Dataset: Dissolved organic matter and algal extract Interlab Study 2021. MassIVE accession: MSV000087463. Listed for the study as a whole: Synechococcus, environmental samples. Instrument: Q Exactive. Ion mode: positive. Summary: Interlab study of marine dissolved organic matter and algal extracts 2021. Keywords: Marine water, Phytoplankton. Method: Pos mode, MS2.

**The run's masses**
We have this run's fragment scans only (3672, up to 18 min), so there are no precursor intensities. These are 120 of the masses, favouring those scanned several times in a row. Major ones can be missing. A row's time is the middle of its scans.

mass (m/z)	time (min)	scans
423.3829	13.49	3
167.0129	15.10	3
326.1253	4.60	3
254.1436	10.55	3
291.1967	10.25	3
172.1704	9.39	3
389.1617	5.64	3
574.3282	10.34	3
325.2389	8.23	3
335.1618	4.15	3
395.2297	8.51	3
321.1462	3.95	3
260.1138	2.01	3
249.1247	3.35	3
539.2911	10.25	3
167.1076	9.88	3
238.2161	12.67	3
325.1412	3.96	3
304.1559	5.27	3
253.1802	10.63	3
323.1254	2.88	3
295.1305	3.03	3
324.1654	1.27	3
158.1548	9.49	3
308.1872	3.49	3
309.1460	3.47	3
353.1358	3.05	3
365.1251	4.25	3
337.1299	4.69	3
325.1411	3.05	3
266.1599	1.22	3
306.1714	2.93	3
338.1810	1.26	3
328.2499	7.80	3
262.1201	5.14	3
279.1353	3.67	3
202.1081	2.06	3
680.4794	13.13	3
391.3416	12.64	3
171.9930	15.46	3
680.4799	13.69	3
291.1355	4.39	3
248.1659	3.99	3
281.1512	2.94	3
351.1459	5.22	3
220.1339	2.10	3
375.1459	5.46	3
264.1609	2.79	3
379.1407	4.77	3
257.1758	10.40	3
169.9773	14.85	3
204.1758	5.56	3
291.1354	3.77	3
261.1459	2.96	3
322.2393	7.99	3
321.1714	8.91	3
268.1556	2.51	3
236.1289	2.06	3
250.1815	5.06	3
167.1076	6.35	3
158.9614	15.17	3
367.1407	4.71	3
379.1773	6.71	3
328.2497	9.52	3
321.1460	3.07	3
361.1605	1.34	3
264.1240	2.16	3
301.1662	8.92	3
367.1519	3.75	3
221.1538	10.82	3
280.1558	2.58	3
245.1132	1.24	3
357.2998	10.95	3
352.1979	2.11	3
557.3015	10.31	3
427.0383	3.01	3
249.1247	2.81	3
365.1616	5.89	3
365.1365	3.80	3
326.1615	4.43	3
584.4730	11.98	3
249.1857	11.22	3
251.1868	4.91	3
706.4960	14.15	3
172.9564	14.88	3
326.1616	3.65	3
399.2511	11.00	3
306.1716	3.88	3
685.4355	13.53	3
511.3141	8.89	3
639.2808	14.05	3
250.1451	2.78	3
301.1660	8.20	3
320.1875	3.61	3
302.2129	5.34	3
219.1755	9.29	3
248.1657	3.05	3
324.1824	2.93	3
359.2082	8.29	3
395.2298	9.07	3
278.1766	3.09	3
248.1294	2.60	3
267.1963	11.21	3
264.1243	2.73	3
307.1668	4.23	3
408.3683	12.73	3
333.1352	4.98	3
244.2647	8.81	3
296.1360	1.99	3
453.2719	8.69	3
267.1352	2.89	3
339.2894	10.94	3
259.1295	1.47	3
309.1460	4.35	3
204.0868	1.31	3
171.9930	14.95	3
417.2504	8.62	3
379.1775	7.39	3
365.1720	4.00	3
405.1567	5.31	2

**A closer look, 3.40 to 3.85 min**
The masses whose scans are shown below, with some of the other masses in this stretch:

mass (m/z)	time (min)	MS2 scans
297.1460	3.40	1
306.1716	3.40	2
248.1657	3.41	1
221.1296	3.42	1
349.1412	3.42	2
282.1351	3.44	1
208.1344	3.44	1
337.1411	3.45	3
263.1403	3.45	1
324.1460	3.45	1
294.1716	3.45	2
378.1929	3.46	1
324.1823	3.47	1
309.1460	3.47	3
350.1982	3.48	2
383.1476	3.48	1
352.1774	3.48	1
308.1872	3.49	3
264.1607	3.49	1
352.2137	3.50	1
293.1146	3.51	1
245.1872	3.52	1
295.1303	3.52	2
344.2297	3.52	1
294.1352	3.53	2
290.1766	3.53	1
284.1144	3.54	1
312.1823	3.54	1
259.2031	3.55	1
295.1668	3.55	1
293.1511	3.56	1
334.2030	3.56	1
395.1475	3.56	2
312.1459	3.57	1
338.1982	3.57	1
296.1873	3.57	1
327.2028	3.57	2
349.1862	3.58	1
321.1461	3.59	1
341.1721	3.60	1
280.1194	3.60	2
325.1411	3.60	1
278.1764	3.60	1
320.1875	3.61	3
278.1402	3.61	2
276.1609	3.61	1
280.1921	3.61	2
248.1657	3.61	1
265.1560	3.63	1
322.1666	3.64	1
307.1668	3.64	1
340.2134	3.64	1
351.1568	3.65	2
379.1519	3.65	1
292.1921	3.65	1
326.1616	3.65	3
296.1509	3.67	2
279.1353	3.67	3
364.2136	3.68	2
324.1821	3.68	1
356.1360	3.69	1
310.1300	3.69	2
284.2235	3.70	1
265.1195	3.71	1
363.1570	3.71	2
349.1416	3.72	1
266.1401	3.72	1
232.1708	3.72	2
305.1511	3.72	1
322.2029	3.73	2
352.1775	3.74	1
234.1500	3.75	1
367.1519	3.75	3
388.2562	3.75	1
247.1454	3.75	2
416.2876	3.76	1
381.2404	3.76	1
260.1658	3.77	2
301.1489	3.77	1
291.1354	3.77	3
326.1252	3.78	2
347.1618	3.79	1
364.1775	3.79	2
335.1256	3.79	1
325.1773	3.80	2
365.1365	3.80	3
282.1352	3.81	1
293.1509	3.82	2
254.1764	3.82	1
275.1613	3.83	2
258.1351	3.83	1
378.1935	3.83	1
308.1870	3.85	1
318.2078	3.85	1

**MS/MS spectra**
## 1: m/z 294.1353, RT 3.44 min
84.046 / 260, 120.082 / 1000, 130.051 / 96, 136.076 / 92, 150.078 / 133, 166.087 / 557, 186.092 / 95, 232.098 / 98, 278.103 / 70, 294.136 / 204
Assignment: Likely formula C15H19NO5 ([M+H]+, ion C15H20NO5+). Likely class: Carboxylic acids and derivatives.
Peak assignments: m/z 294.136 precursor; m/z 278.103 C14H16NO5+; m/z 232.098 C13H14NO3+; m/z 186.092 C12H12NO+; m/z 166.087 C9H12NO2+; m/z 136.076 C8H10NO+; m/z 130.051 C5H8NO3+; m/z 120.082 C8H10N+; m/z 84.046 C4H6NO+
Possible structures for C15H19NO5 [M+H]+ (probability): 11% 6-[(1-carboxy-2-phenylethyl)amino]-6-oxohexanoic acid, O=C(O)CCCCC(=O)NC(Cc1ccccc1)C(=O)O (in silico); 89% other

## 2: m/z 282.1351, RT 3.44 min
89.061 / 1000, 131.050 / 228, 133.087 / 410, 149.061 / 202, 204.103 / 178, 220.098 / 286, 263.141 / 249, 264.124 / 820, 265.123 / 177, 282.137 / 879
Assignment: Likely formula C14H19NO5 ([M+H]+, ion C14H20NO5+).
Peak assignments: m/z 282.137 precursor; m/z 264.124 C14H18NO4+; m/z 220.098 C12H14NO3+; m/z 204.103 C12H14NO2+; m/z 149.061 C9H9O2+; m/z 131.050 C9H7O+; m/z 89.061 C4H9O2+

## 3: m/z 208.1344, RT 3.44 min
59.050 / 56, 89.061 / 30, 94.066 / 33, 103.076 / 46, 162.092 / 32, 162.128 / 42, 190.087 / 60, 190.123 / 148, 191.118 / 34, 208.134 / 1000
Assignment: Ion formula C12H18NO2+; adduct and structure open.
Peak assignments: m/z 208.134 precursor; m/z 190.123 C12H16NO+; m/z 162.128 C11H16N+; m/z 162.092 C10H12NO+; m/z 103.076 C5H11O2+; m/z 94.066 C6H8N+; m/z 59.050 C3H7O+

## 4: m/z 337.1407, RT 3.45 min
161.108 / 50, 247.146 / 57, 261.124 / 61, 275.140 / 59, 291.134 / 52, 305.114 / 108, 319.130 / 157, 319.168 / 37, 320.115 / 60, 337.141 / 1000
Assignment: Ion formula C16H21N2O6+; adduct and structure open.
Peak assignments: m/z 337.141 precursor; m/z 320.115 C16H18NO6+; m/z 319.130 C16H19N2O5+; m/z 305.114 C15H17N2O5+; m/z 275.140 C15H19N2O3+; m/z 261.124 C14H17N2O3+; m/z 247.146 C14H19N2O2+; m/z 161.108 C10H13N2+

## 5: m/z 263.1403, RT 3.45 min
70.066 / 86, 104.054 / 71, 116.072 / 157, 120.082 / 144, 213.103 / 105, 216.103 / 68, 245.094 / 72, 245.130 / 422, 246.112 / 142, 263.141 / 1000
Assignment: Ion formula C14H19N2O3+; adduct and structure open.
Peak assignments: m/z 263.141 precursor; m/z 245.130 C14H17N2O2+; m/z 216.103 C13H14NO2+; m/z 213.103 C13H13N2O+; m/z 120.082 C8H10N+; m/z 116.072 C5H10NO2+; m/z 70.066 C4H8N+

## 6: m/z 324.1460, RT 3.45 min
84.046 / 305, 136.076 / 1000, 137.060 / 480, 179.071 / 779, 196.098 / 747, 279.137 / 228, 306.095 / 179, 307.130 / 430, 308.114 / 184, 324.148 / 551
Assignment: Likely formula C16H21NO6 ([M+H]+, ion C16H22NO6+). Likely class: Carboxylic acids and derivatives.
Peak assignments: m/z 324.148 precursor; m/z 308.114 C15H18NO6+; m/z 196.098 C10H14NO3+; m/z 179.071 C10H11O3+; m/z 137.060 C8H9O2+; m/z 136.076 C8H10NO+; m/z 84.046 C4H6NO+

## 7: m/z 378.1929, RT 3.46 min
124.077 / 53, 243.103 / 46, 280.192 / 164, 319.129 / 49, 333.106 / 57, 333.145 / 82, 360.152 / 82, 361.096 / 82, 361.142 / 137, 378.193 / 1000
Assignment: Ion formula probably C20H28NO6+.

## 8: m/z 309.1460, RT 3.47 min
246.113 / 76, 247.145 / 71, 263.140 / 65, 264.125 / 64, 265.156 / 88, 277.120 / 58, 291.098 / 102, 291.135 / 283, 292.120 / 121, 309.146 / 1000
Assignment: Ion formula C15H21N2O5+; adduct and structure open.
Peak assignments: m/z 309.146 precursor; m/z 292.120 C15H18NO5+; m/z 291.135 C15H19N2O4+; m/z 277.120 C14H17N2O4+; m/z 265.156 C14H21N2O3+; m/z 264.125 C14H18NO4+; m/z 263.140 C14H19N2O3+; m/z 247.145 C14H19N2O2+; m/z 246.113 C14H16NO3+

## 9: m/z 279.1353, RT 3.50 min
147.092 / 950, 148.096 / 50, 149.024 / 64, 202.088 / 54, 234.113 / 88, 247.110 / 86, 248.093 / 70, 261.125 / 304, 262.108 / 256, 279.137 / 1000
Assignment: Ion formula C14H19N2O4+; adduct and structure open.
Peak assignments: m/z 279.137 precursor; m/z 262.108 C14H16NO4+; m/z 261.125 C14H17N2O3+; m/z 248.093 C13H14NO4+; m/z 247.110 C13H15N2O3+; m/z 234.113 C13H16NO3+; m/z 202.088 C12H12NO2+; m/z 149.024 C8H5O3+; m/z 147.092 C9H11N2+

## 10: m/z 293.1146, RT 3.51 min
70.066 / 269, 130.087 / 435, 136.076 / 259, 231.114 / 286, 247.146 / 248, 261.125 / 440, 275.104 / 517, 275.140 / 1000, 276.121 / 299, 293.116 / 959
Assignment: Ion formula probably C14H17N2O5+.
Peak assignments: m/z 293.116 precursor; m/z 275.104 C14H15N2O4+; m/z 231.114 C13H15N2O2+; m/z 136.076 C8H10NO+; m/z 130.087 C6H12NO2+; m/z 70.066 C4H8N+

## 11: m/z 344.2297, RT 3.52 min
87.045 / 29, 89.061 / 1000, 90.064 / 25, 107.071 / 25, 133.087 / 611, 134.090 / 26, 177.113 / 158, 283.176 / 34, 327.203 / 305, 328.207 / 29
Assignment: C14H30O8, seen as [M+NH4]+; assigned to heptaethylene glycol, OCCOCCOCCOCCOCCOCCOCCO. Likely class: Organooxygen compounds.
Peak assignments: m/z 327.203 C14H31O8+; m/z 177.113 C8H17O4+; m/z 89.061 C4H9O2+
Possible structures for C14H30O8 [M+NH4]+ (probability): 96% heptaethylene glycol, OCCOCCOCCOCCOCCOCCOCCO; 4% other

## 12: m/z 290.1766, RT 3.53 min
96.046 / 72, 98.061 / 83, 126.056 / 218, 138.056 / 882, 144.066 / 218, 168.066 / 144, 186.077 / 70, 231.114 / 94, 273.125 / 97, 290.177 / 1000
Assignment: Ion formula C17H24NO3+; adduct and structure open.
Peak assignments: m/z 290.177 precursor; m/z 168.066 C8H10NO3+; m/z 144.066 C6H10NO3+; m/z 138.056 C7H8NO2+; m/z 126.056 C6H8NO2+; m/z 98.061 C5H8NO+; m/z 96.046 C5H6NO+

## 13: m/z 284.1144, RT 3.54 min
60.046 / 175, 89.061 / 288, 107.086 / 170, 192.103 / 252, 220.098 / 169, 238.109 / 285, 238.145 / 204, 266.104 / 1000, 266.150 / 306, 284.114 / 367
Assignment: Ion formula probably C13H18NO6+. The call may need more than this one scan.
Peak assignments: m/z 284.114 precursor; m/z 266.104 C13H16NO5+; m/z 238.109 C12H16NO4+; m/z 220.098 C12H14NO3+; m/z 192.103 C11H14NO2+; m/z 107.086 C8H11+; m/z 89.061 C4H9O2+; m/z 60.046 C2H6NO+

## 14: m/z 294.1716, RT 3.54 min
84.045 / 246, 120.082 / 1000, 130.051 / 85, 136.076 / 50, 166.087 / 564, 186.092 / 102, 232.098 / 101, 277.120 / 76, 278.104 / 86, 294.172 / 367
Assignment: Ion formula C16H24NO4+; adduct and structure open. Likely class: Carboxylic acids and derivatives.
Peak assignments: m/z 294.172 precursor; m/z 232.098 C13H14NO3+; m/z 166.087 C9H12NO2+; m/z 136.076 C8H10NO+; m/z 130.051 C5H8NO3+; m/z 120.082 C8H10N+; m/z 84.045 C4H6NO+

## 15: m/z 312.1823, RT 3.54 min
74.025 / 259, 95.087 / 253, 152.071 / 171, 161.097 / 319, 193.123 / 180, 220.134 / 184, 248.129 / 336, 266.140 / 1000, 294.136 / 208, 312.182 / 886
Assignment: Ion formula C16H26NO5+; adduct and structure open.
Peak assignments: m/z 312.182 precursor; m/z 266.140 C14H20NO4+; m/z 248.129 C14H18NO3+; m/z 220.134 C13H18NO2+; m/z 193.123 C12H17O2+; m/z 161.097 C11H13O+; m/z 152.071 C8H10NO2+; m/z 95.087 C7H11+; m/z 74.025 C2H4NO2+

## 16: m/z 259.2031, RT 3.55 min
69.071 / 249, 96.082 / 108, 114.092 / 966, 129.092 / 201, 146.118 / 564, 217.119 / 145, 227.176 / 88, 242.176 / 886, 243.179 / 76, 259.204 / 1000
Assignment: Likely formula C13H26N2O3 ([M+H]+, ion C13H27N2O3+). Likely class: Fatty Acyls.
Peak assignments: m/z 259.204 precursor; m/z 242.176 C13H24NO3+; m/z 227.176 C12H23N2O2+; m/z 146.118 C7H16NO2+; m/z 129.092 C7H13O2+; m/z 114.092 C6H12NO+; m/z 96.082 C6H10N+; m/z 69.071 C5H9+
Possible structures for C13H26N2O3 [M+H]+ (probability): 14% methyl 6-(6-aminohexanoylamino)hexanoate, COC(=O)CCCCCNC(=O)CCCCCN (in silico); 86% other

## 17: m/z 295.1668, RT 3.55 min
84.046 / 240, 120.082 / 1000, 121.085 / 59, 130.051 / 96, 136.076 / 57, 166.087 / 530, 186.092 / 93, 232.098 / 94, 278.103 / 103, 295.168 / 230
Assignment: Likely formula C15H22N2O4 ([M+H]+, ion C15H23N2O4+). Likely class: Carboxylic acids and derivatives.
Peak assignments: m/z 295.168 precursor; m/z 232.098 C13H14NO3+; m/z 186.092 C12H12NO+; m/z 166.087 C9H12NO2+; m/z 136.076 C8H10NO+; m/z 130.051 C5H8NO3+; m/z 120.082 C8H10N+; m/z 84.046 C4H6NO+

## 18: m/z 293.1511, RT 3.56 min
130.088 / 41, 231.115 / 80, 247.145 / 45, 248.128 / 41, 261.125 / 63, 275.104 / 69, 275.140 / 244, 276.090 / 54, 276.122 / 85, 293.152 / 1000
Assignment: Ion formula C15H21N2O4+; adduct and structure open.
Peak assignments: m/z 293.152 precursor; m/z 275.140 C15H19N2O3+; m/z 261.125 C14H17N2O3+; m/z 248.128 C14H18NO3+; m/z 247.145 C14H19N2O2+; m/z 231.115 C13H15N2O2+; m/z 130.088 C6H12NO2+

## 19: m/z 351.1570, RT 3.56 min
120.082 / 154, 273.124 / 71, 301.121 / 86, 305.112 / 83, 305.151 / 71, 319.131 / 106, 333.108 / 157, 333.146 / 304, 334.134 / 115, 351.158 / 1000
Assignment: Ion formula C17H23N2O6+; adduct and structure open.
Peak assignments: m/z 351.158 precursor; m/z 333.146 C17H21N2O5+; m/z 319.131 C16H19N2O5+; m/z 305.151 C16H21N2O4+; m/z 301.121 C16H17N2O4+; m/z 273.124 C15H17N2O3+; m/z 120.082 C8H10N+

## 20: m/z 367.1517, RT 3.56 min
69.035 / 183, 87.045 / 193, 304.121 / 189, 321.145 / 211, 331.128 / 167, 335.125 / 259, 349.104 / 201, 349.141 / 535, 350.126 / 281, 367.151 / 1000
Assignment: Ion formula probably C17H23N2O7+.
Peak assignments: m/z 367.151 precursor; m/z 350.126 C17H20NO7+; m/z 349.141 C17H21N2O6+; m/z 335.125 C16H19N2O6+; m/z 321.145 C16H21N2O5+; m/z 304.121 C16H18NO5+; m/z 87.045 C4H7O2+; m/z 69.035 C4H5O+

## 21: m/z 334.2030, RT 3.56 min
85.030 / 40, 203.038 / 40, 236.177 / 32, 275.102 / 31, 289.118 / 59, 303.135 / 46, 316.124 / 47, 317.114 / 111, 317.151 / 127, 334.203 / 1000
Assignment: Ion formula probably C19H28NO4+.

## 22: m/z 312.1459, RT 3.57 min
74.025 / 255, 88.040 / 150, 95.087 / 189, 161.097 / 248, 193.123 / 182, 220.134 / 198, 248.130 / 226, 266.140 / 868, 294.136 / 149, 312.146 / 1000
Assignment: [M+H]+, C15H21NO6, CC(=CC=CC(C)C(=O)O)C1CNC(C(=O)O)C1CC(=O)O, 3-Pyrrolidineacetic acid, 2-carboxy-4-[(1Z,3E,5R)-5-carboxy-1-methyl-1,3-hexadien-1-yl]-, (2S,3S,4S)- [level 2]. (Organic acids and derivatives > Carboxylic acids and derivatives).
Peak assignments: m/z 312.146 precursor; m/z 294.136 C15H20NO5+; m/z 266.140 C14H20NO4+; m/z 248.130 C14H18NO3+; m/z 220.134 C13H18NO2+; m/z 193.123 C12H17O2+; m/z 161.097 C11H13O+; m/z 95.087 C7H11+; m/z 88.040 C3H6NO2+; m/z 74.025 C2H4NO2+

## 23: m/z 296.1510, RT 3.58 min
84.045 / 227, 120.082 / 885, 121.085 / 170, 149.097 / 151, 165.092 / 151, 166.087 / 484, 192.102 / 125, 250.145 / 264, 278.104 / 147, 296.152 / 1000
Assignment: Likely formula C15H21NO5 ([M+H]+, ion C15H22NO5+). Likely class: Carboxylic acids and derivatives.
Peak assignments: m/z 296.152 precursor; m/z 250.145 C14H20NO3+; m/z 192.102 C11H14NO2+; m/z 166.087 C9H12NO2+; m/z 165.092 C10H13O2+; m/z 149.097 C10H13O+; m/z 120.082 C8H10N+; m/z 84.045 C4H6NO+

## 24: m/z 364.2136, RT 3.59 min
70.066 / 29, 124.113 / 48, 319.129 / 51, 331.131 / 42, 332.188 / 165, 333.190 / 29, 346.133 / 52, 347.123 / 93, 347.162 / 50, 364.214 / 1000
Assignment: Likely formula C20H29NO5 ([M+H]+, ion C20H30NO5+).

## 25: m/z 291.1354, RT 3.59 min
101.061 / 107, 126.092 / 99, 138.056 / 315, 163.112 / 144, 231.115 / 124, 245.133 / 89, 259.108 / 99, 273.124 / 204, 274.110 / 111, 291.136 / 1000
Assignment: Ion formula C15H19N2O4+; adduct and structure open.
Peak assignments: m/z 291.136 precursor; m/z 274.110 C15H16NO4+; m/z 273.124 C15H17N2O3+; m/z 259.108 C14H15N2O3+; m/z 231.115 C13H15N2O2+; m/z 163.112 C11H15O+; m/z 138.056 C7H8NO2+; m/z 126.092 C7H12NO+; m/z 101.061 C5H9O2+

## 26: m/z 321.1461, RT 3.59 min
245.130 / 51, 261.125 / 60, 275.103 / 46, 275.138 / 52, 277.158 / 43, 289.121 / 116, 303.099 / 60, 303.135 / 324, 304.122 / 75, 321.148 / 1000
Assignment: Ion formula C16H21N2O5+; adduct and structure open.
Peak assignments: m/z 321.148 precursor; m/z 303.135 C16H19N2O4+; m/z 289.121 C15H17N2O4+; m/z 277.158 C15H21N2O3+; m/z 275.103 C14H15N2O4+; m/z 261.125 C14H17N2O3+; m/z 245.130 C14H17N2O2+

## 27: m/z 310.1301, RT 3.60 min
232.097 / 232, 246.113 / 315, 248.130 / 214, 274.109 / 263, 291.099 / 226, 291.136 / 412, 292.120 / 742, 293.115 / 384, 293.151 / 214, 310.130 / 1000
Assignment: Ion formula C15H20NO6+; adduct and structure open.
Peak assignments: m/z 310.130 precursor; m/z 292.120 C15H18NO5+; m/z 274.109 C15H16NO4+; m/z 248.130 C14H18NO3+; m/z 246.113 C14H16NO3+; m/z 232.097 C13H14NO3+

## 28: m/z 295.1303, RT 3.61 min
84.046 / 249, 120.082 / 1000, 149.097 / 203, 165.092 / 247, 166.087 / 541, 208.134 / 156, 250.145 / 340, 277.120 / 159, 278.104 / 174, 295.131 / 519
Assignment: Ion formula C14H19N2O5+; adduct and structure open.
Peak assignments: m/z 295.131 precursor; m/z 278.104 C14H16NO5+; m/z 277.120 C14H17N2O4+; m/z 208.134 C12H18NO2+; m/z 166.087 C9H12NO2+; m/z 165.092 C10H13O2+; m/z 149.097 C10H13O+; m/z 120.082 C8H10N+; m/z 84.046 C4H6NO+

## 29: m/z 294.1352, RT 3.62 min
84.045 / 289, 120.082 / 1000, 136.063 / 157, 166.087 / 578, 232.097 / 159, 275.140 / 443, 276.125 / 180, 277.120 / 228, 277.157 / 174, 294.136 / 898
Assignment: Likely formula C15H19NO5 ([M+H]+, ion C15H20NO5+). Likely class: Carboxylic acids and derivatives.
Peak assignments: m/z 294.136 precursor; m/z 276.125 C15H18NO4+; m/z 232.097 C13H14NO3+; m/z 166.087 C9H12NO2+; m/z 120.082 C8H10N+; m/z 84.045 C4H6NO+
Possible structures for C15H19NO5 [M+H]+ (probability): 11% 6-[(1-carboxy-2-phenylethyl)amino]-6-oxohexanoic acid, O=C(O)CCCCC(=O)NC(Cc1ccccc1)C(=O)O (in silico); 89% other

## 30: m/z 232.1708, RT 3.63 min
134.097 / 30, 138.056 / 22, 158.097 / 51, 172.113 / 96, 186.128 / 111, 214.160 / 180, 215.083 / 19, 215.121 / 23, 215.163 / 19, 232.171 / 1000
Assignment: Likely formula C15H21NO ([M+H]+, ion C15H22NO+).
Peak assignments: m/z 232.171 precursor; m/z 214.160 C15H20N+; m/z 186.128 C13H16N+; m/z 172.113 C12H14N+; m/z 158.097 C11H12N+; m/z 134.097 C9H12N+

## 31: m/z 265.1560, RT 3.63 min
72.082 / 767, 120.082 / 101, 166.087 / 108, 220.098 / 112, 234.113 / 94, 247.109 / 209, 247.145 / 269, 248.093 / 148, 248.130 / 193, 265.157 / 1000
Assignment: Ion formula C14H21N2O3+; adduct and structure open. Likely class: Carboxylic acids and derivatives.
Peak assignments: m/z 265.157 precursor; m/z 248.130 C14H18NO3+; m/z 247.145 C14H19N2O2+; m/z 234.113 C13H16NO3+; m/z 220.098 C12H14NO3+; m/z 166.087 C9H12NO2+; m/z 120.082 C8H10N+; m/z 72.082 C4H10N+

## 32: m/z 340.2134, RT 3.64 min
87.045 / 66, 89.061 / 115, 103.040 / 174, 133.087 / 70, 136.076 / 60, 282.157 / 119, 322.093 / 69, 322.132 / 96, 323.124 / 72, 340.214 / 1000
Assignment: Ion formula C18H30NO5+; adduct and structure open.
Peak assignments: m/z 340.214 precursor; m/z 136.076 C8H10NO+; m/z 103.040 C4H7O3+; m/z 87.045 C4H7O2+

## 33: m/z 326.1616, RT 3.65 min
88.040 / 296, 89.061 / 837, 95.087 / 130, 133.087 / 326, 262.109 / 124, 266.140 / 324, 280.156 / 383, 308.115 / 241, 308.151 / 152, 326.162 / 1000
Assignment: Likely formula C16H23NO6 ([M+H]+, ion C16H24NO6+).
Peak assignments: m/z 326.162 precursor; m/z 308.151 C16H22NO5+; m/z 280.156 C15H22NO4+; m/z 266.140 C14H20NO4+; m/z 262.109 C14H16NO4+; m/z 95.087 C7H11+; m/z 89.061 C4H9O2+; m/z 88.040 C3H6NO2+

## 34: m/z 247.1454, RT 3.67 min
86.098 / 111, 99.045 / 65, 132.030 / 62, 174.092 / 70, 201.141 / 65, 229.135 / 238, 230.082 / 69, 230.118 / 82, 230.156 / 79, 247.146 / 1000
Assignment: Ion formula C14H19N2O2+; adduct and structure open.
Peak assignments: m/z 247.146 precursor; m/z 230.118 C14H16NO2+; m/z 229.135 C14H17N2O+; m/z 201.141 C13H17N2+; m/z 174.092 C11H12NO+; m/z 99.045 C5H7O2+; m/z 86.098 C5H12N+

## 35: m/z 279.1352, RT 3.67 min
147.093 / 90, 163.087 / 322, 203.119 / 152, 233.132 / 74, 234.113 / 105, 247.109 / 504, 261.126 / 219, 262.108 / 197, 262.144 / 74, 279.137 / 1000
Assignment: Ion formula C14H19N2O4+; adduct and structure open.
Peak assignments: m/z 279.137 precursor; m/z 262.108 C14H16NO4+; m/z 261.126 C14H17N2O3+; m/z 247.109 C13H15N2O3+; m/z 234.113 C13H16NO3+; m/z 203.119 C12H15N2O+; m/z 163.087 C9H11N2O+; m/z 147.093 C9H11N2+

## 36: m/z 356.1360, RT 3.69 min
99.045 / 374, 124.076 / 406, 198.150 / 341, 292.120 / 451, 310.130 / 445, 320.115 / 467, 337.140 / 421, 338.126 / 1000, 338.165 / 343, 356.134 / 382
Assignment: Losses from the precursor: H2O to 338.126, 2 H2O to 320.115, CH2O2 to 310.130, CH2O2 + H2O to 292.120. Formula candidates: C16H22NO8+ 0.77; C17H26NO3S2+ 0.14. Assuming C16H22NO8+: peaks explained: 338.126 C16H20NO7+, 320.115 C16H18NO6+, 310.130 C15H20NO6+, 292.120 C15H18NO5+, 124.076 C7H10NO+, 99.045 C5H7O2+. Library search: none.

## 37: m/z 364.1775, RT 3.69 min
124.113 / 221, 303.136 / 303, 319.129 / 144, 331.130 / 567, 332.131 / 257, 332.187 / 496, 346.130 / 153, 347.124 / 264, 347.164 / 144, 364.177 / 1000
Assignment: Ion formula probably C19H26NO6+.

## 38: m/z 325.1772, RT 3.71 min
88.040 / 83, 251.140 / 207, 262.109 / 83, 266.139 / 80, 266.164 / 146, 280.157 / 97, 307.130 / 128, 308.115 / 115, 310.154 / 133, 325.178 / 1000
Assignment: Ion formula probably C16H25N2O5+.
Peak assignments: m/z 325.178 precursor; m/z 310.154 C15H22N2O5+•; m/z 280.157 C15H22NO4+; m/z 266.164 C14H22N2O3+•; m/z 266.139 C14H20NO4+; m/z 262.109 C14H16NO4+; m/z 251.140 C13H19N2O3+; m/z 88.040 C3H6NO2+

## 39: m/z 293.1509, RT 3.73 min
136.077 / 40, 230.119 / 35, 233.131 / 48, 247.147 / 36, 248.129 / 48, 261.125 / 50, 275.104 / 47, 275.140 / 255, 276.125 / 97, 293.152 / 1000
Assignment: Ion formula C15H21N2O4+; adduct and structure open.
Peak assignments: m/z 293.152 precursor; m/z 276.125 C15H18NO4+; m/z 275.140 C15H19N2O3+; m/z 261.125 C14H17N2O3+; m/z 248.129 C14H18NO3+; m/z 247.147 C14H19N2O2+; m/z 233.131 C13H17N2O2+; m/z 230.119 C14H16NO2+; m/z 136.077 C8H10NO+

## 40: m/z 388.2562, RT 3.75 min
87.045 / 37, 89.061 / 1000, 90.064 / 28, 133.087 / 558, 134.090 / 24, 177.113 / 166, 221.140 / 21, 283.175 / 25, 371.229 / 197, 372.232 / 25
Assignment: C16H34O9, seen as [M+NH4]+; assigned to Octaethylene glycol, OCCOCCOCCOCCOCCOCCOCCOCCO.
Peak assignments: m/z 371.229 C16H35O9+; m/z 177.113 C8H17O4+; m/z 89.061 C4H9O2+
Possible structures for C16H34O9 [M+NH4]+ (probability): 90% Octaethylene glycol, OCCOCCOCCOCCOCCOCCOCCOCCO; 10% other

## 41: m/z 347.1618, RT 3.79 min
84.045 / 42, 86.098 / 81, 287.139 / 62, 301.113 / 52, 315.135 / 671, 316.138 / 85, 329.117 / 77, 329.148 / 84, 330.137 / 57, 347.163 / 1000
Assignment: Ion formula C18H23N2O5+; adduct and structure open.
Peak assignments: m/z 347.163 precursor; m/z 330.137 C18H20NO5+; m/z 315.135 C17H19N2O4+; m/z 86.098 C5H12N+; m/z 84.045 C4H6NO+

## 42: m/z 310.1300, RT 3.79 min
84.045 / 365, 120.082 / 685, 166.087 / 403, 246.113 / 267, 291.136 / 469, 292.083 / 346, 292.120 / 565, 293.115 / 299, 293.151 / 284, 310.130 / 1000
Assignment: Ion formula C15H20NO6+; adduct and structure open.
Peak assignments: m/z 310.130 precursor; m/z 292.120 C15H18NO5+; m/z 246.113 C14H16NO3+; m/z 166.087 C9H12NO2+; m/z 120.082 C8H10N+; m/z 84.045 C4H6NO+

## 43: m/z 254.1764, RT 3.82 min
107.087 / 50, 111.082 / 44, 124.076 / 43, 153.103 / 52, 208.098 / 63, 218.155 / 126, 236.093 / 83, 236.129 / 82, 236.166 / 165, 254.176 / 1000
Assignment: Ion formula C14H24NO3+; adduct and structure open.
Peak assignments: m/z 254.176 precursor; m/z 236.166 C14H22NO2+; m/z 218.155 C14H20NO+; m/z 124.076 C7H10NO+; m/z 111.082 C7H11O+; m/z 107.087 C8H11+

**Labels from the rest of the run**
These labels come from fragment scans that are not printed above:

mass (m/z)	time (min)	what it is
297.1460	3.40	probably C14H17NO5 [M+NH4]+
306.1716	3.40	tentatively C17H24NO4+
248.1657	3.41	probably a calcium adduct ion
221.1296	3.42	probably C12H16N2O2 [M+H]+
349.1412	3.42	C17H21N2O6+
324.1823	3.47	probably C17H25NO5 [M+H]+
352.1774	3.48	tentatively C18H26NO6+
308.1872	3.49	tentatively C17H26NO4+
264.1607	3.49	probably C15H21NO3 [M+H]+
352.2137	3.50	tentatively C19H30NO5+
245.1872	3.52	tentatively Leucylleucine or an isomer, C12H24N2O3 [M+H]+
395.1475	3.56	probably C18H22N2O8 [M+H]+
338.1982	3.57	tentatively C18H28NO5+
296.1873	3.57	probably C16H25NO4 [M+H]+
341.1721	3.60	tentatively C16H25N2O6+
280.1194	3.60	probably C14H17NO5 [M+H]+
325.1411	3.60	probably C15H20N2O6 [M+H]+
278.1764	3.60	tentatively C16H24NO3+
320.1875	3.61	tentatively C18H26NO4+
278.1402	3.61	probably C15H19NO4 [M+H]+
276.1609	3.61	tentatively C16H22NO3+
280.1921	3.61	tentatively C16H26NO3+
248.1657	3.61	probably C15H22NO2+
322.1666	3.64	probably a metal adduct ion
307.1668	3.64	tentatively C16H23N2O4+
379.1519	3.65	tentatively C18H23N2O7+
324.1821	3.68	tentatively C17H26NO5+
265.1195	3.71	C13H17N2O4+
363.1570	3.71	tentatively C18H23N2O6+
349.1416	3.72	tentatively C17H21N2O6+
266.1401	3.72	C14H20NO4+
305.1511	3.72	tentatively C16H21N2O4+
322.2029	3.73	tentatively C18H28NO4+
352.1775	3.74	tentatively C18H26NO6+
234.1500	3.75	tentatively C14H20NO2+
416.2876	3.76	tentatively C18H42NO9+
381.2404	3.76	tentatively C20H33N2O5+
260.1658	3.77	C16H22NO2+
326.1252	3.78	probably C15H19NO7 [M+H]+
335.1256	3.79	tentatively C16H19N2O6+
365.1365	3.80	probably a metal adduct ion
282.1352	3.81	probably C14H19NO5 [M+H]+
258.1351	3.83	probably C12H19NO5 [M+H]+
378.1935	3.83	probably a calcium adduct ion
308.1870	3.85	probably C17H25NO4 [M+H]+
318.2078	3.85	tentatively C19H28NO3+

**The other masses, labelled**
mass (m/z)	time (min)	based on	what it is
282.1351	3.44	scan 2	probably C14H19NO5 [M+H]+
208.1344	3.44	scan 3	C12H18NO2+
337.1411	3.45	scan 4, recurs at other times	C16H21N2O6+ (perhaps background, or a peak's tail)
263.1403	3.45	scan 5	C14H19N2O3+
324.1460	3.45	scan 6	probably C16H21NO6 [M+H]+
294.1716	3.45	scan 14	C16H24NO4+
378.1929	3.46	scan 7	tentatively C20H28NO6+
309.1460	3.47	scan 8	C15H21N2O5+
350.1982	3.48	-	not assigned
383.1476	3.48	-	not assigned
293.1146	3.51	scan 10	tentatively C14H17N2O5+
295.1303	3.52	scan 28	C14H19N2O5+
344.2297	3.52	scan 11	heptaethylene glycol, C14H30O8 [M+NH4]+, usually a lab contaminant
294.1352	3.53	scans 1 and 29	probably C15H19NO5 [M+H]+
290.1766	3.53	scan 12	C17H24NO3+
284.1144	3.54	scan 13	tentatively C13H18NO6+
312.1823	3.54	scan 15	C16H26NO5+
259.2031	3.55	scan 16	probably C13H26N2O3 [M+H]+
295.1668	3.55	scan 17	probably C15H22N2O4 [M+H]+
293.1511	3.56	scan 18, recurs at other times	C15H21N2O4+ (perhaps background, or a peak's tail)
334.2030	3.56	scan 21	tentatively C19H28NO4+
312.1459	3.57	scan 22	putatively 3-Pyrrolidineacetic acid, 2-carboxy-4-[(1Z,3E,5R)-5-carboxy-1-methyl-1,3-hexadien-1-yl]-, (2S,3S,4S)-, C15H21NO6 [M+H]+
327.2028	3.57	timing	probably [M+H]+ of the molecule that gives 344.2297 (heptaethylene glycol), usually a lab contaminant
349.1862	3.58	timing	probably [M+Na]+ of the molecule that gives 344.2297 (heptaethylene glycol), usually a lab contaminant
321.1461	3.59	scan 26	C16H21N2O5+
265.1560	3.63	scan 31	C14H21N2O3+
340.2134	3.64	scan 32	C18H30NO5+
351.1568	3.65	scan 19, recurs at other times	C17H23N2O6+ (perhaps background, or a peak's tail)
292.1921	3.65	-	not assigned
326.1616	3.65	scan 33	probably C16H23NO6 [M+H]+
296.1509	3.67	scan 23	probably C15H21NO5 [M+H]+
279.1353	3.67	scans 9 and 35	C14H19N2O4+
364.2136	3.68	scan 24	probably C20H29NO5 [M+H]+
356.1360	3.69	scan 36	not assigned
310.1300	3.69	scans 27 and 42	C15H20NO6+
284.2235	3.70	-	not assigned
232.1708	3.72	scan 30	probably C15H21NO [M+H]+
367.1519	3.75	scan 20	tentatively C17H23N2O7+
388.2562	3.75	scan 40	Octaethylene glycol, C16H34O9 [M+NH4]+, usually a lab contaminant
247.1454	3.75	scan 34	C14H19N2O2+
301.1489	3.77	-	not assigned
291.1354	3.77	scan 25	C15H19N2O4+
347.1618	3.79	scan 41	C18H23N2O5+
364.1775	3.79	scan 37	tentatively C19H26NO6+
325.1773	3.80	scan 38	tentatively C16H25N2O5+
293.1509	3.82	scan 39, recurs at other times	C15H21N2O4+ (perhaps background, or a peak's tail)
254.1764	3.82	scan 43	C14H24NO3+
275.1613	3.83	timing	probably [M+NH4]+ of the molecule that gives 258.1351 (C12H19NO5)

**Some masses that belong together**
- At 3.52 min, 3 masses probably come from one molecule, heptaethylene glycol (C14H30O8), usually a lab contaminant: 344.2297 [M+NH4]+, 327.2028 [M+H]+ and 349.1862 [M+Na]+.
- At 3.83 min, 2 masses probably come from one molecule, C12H19NO5: 258.1351 [M+H]+ and 275.1613 [M+NH4]+.